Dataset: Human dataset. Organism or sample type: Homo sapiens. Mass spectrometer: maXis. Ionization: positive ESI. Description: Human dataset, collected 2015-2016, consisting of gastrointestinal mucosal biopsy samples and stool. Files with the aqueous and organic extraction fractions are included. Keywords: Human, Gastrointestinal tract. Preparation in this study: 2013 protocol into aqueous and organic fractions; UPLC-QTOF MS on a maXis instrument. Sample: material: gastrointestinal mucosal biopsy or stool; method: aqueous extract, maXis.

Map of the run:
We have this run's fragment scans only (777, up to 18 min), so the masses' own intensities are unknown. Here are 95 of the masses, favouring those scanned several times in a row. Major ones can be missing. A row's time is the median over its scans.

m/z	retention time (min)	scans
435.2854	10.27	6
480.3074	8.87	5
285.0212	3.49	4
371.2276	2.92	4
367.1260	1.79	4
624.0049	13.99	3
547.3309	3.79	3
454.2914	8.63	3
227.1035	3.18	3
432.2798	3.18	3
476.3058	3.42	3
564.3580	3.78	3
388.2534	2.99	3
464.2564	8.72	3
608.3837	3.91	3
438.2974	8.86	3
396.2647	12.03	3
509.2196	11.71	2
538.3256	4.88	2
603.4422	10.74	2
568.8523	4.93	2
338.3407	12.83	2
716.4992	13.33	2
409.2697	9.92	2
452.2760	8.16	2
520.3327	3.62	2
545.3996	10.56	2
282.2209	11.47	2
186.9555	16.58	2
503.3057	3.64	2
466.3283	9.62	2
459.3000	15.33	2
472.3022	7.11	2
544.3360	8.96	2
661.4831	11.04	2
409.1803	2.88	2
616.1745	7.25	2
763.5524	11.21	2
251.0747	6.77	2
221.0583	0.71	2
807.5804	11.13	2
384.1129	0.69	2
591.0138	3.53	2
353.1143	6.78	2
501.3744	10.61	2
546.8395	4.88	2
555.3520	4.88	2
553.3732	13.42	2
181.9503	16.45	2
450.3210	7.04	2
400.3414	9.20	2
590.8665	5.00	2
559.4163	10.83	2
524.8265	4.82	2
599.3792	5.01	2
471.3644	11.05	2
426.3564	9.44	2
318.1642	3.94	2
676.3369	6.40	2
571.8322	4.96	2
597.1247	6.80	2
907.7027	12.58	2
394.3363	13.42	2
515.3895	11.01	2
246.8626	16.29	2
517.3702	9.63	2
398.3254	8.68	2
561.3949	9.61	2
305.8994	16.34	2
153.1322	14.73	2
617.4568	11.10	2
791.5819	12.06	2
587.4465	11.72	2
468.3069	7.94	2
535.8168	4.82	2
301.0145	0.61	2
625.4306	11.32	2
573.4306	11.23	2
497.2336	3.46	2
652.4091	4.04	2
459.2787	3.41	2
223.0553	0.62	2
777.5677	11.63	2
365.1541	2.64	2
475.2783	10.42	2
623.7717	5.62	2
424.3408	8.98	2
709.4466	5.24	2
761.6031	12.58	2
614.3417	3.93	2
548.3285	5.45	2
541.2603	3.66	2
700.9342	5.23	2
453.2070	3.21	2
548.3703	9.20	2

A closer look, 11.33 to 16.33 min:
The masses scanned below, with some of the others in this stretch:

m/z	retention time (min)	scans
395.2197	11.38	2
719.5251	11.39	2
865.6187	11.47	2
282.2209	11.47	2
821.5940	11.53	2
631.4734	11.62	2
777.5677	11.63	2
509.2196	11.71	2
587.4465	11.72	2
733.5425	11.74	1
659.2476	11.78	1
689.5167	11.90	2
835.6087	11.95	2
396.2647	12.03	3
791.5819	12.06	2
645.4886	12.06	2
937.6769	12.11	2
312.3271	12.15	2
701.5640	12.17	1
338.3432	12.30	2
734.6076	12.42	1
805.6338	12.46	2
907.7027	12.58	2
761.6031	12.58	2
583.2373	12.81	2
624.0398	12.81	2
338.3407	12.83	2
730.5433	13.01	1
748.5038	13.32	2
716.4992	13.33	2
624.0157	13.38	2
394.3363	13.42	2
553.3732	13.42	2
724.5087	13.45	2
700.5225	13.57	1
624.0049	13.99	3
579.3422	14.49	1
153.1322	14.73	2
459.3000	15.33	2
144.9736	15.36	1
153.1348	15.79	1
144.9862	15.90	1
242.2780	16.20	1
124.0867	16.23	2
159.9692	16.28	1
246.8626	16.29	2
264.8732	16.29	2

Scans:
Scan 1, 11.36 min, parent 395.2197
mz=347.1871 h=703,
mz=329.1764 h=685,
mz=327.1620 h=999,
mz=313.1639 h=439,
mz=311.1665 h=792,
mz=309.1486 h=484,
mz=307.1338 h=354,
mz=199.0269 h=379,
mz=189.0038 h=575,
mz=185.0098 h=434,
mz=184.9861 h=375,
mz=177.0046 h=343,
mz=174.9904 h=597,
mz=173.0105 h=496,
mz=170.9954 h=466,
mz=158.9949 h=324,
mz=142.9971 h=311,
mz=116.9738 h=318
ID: Reads as metal adduct ion. This scan alone may not settle the call.

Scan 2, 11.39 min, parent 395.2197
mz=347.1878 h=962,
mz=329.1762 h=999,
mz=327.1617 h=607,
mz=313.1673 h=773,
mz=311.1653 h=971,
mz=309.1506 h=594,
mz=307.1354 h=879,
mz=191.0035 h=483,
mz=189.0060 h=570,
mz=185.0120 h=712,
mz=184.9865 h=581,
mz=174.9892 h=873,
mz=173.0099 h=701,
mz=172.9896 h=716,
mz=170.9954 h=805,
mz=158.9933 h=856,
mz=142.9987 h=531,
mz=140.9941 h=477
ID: Reads as metal adduct ion. This scan alone may not settle the call.

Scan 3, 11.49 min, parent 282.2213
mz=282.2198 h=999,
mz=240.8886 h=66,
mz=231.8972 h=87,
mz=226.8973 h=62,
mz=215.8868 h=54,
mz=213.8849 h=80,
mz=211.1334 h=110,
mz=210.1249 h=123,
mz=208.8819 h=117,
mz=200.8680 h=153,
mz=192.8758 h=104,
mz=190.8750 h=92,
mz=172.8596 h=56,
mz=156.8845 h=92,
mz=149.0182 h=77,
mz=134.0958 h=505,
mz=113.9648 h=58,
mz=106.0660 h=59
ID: C20H28N+; most likely C20H27N as [M+H]+. No structure assigned.

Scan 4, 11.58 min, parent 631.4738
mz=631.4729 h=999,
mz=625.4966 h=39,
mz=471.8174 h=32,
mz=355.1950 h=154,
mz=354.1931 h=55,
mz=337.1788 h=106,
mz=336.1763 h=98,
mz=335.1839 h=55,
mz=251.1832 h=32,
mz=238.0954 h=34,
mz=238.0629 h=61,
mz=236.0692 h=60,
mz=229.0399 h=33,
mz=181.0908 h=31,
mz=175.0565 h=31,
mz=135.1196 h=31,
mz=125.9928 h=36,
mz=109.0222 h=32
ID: No annotation.

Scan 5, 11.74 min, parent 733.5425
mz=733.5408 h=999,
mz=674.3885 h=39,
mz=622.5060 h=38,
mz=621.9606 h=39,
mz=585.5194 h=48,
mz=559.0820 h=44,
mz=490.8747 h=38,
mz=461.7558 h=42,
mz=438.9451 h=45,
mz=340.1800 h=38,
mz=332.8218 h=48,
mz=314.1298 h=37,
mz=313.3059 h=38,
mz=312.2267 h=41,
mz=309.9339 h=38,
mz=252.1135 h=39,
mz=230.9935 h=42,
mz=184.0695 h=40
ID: Tentative composition C39H78N2O8P+. This scan alone may not settle the call.

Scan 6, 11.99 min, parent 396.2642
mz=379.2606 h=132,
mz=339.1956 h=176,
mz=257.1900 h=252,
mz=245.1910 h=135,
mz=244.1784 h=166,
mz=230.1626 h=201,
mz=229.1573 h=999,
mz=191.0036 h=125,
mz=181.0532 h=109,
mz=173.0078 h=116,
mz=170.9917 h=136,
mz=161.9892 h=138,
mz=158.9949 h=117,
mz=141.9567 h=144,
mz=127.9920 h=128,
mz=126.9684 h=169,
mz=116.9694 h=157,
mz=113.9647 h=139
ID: Tentative composition C24H34N3O2+.
Fragment ions:
- 257.1900 = C18H25O+ (C6H9N3O lost)
- 245.1910 = C17H25O+ (C7H9N3O lost)
- 244.1784 = C15H22N3+ (C9H12O2 lost)
- 229.1573 = C16H21O+ (C8H13N3O lost)

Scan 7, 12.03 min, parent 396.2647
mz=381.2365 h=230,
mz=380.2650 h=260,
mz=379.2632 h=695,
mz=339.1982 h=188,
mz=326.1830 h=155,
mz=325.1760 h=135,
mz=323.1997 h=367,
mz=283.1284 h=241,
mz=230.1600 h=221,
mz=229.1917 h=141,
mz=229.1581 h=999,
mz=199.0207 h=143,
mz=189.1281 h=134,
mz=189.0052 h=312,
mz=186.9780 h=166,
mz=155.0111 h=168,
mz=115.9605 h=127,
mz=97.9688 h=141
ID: Candidate ion formulas, none certain: C24H34N3O2+, score 0.13.

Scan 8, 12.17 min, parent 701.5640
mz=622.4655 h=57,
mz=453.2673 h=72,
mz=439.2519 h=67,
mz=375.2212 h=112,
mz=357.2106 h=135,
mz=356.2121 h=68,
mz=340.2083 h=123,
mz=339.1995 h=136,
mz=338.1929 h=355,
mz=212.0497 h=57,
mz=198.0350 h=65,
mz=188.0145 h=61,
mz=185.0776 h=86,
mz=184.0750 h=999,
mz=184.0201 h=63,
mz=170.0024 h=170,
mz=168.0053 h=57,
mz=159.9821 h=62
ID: Tentative composition C39H78N2O6P+. This scan alone may not settle the call.
Fragment ions:
- 184.0750 = C12H10NO+
- 168.0053 = C3H7NO5P+

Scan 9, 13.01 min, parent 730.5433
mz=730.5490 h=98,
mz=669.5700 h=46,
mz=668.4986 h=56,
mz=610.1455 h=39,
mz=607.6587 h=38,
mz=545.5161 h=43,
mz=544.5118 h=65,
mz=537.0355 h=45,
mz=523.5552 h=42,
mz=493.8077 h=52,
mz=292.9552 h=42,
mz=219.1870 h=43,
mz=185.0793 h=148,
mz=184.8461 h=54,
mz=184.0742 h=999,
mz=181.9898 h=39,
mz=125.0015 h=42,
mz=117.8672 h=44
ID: Tentative composition C40H77NO8P+. This scan alone may not settle the call.
Fragment ions:
- 668.4986 = C38H71NO6P+ (C2H6O2 lost)

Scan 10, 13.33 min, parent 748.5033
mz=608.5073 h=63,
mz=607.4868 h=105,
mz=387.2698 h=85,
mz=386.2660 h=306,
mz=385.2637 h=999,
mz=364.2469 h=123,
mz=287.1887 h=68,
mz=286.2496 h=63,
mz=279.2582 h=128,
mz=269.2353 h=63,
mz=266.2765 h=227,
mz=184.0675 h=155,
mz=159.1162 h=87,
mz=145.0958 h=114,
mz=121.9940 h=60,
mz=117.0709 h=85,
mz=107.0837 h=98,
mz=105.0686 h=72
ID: Neutral losses: C2H8NO4P to 607.4868. Small ions: 159.1162 C12H15+, 145.0958 C6H13N2O2+.

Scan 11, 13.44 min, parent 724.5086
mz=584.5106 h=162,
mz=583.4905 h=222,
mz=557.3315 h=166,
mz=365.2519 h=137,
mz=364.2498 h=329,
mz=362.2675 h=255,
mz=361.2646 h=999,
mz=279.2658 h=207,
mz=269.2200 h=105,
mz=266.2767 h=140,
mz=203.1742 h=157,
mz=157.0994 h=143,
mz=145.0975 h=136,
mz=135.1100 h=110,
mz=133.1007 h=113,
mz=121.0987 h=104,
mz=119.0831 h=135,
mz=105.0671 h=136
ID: Neutral losses: C2H8NO4P to 583.4905. Small ions: 133.1007 C10H13+.

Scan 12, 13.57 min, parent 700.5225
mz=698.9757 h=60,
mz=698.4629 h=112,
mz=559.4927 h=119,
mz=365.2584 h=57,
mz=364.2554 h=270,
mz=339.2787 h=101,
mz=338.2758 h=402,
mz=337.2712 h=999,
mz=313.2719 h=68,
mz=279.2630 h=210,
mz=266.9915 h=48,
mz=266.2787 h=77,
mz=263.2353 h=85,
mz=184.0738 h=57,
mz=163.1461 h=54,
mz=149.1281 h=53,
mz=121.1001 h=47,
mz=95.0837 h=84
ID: The ion is C39H75NO7P+.

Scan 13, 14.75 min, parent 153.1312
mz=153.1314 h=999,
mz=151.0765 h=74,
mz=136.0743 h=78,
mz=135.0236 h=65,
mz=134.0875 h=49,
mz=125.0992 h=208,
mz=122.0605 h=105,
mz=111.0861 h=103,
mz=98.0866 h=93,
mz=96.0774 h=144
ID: Neutral losses: C2H4 to 125.0992.

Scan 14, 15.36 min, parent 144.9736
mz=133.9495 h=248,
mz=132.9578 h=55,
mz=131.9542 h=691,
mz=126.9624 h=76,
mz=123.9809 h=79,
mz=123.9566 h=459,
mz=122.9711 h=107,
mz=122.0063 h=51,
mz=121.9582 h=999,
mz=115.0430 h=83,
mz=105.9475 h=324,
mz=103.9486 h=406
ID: Reads as inorganic or metal-containing ion.

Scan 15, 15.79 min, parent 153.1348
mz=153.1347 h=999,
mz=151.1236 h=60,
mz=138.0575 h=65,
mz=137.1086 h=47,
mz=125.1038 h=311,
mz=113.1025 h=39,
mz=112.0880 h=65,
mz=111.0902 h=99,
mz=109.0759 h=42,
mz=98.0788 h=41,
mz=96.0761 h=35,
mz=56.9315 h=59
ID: Neutral losses: C2H4 to 125.1038.

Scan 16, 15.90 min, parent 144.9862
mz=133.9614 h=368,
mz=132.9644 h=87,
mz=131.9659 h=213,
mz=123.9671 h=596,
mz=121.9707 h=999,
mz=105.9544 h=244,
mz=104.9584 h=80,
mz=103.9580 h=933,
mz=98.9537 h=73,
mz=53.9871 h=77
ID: Reads as inorganic or metal-containing ion.

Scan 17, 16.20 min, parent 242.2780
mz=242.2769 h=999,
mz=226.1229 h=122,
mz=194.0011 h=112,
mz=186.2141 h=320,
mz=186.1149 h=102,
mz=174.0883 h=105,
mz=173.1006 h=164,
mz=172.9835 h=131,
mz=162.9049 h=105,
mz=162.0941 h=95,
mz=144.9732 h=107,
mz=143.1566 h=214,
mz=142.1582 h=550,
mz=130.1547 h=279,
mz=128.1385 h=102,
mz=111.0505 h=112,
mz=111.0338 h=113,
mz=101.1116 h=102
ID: Neutral losses: C4H8 to 186.2141.

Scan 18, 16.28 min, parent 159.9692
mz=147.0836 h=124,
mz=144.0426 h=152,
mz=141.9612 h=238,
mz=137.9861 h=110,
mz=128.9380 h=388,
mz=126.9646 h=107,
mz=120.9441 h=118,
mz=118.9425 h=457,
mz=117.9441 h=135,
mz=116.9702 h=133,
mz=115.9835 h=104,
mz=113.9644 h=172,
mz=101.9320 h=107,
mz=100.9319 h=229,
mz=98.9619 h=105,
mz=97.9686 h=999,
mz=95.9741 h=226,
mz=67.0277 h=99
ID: Tentative composition C4H2NO4S+. Some main peaks are unassigned, so the spectrum may be mixed.

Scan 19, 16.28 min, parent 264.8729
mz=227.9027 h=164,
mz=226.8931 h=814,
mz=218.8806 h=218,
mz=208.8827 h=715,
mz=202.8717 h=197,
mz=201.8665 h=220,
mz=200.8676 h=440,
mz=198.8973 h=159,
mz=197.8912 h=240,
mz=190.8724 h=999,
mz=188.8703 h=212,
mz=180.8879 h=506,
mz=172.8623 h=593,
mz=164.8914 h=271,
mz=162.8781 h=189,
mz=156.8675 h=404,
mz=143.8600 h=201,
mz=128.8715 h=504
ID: Reads as inorganic or metal-containing ion.

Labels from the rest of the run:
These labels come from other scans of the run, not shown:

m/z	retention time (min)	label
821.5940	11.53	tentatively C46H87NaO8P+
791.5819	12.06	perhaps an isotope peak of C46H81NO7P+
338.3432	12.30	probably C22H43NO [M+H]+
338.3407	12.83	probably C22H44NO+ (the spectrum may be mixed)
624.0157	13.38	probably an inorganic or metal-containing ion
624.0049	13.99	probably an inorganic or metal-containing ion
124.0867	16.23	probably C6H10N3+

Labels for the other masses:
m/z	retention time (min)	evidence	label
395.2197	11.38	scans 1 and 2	probably a metal adduct ion
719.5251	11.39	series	probably a PEG-type polymer or detergent, one of a series 44.026 Da apart in neutral mass
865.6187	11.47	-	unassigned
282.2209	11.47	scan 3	probably C20H27N [M+H]+
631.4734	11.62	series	probably a PEG-type polymer or detergent, one of a series 44.026 Da apart in neutral mass
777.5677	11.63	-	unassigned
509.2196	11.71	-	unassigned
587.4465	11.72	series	probably a PEG-type polymer or detergent, one of a series 44.026 Da apart in neutral mass
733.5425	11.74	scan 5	tentatively C39H78N2O8P+
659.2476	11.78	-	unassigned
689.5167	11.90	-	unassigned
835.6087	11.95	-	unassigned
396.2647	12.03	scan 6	tentatively C24H34N3O2+
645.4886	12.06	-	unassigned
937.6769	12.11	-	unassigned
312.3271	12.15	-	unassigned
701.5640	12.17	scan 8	tentatively C39H78N2O6P+
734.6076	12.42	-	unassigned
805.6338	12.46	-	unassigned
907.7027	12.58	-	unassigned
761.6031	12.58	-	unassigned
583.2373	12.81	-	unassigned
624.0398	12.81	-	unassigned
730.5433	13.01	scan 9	tentatively C40H77NO8P+
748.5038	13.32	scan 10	unassigned
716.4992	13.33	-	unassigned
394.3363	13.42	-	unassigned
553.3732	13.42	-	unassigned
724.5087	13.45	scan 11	unassigned
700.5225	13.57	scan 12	probably C39H75NO7P+
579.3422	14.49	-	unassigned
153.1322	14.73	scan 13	unassigned
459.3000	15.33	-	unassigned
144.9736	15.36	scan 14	probably an inorganic or metal-containing ion
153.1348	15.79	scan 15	unassigned
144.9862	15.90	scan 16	probably an inorganic or metal-containing ion
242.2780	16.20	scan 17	unassigned
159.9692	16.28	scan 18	tentatively C4H2NO4S+ (the spectrum may be mixed)
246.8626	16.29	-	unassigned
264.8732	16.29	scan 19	probably an inorganic or metal-containing ion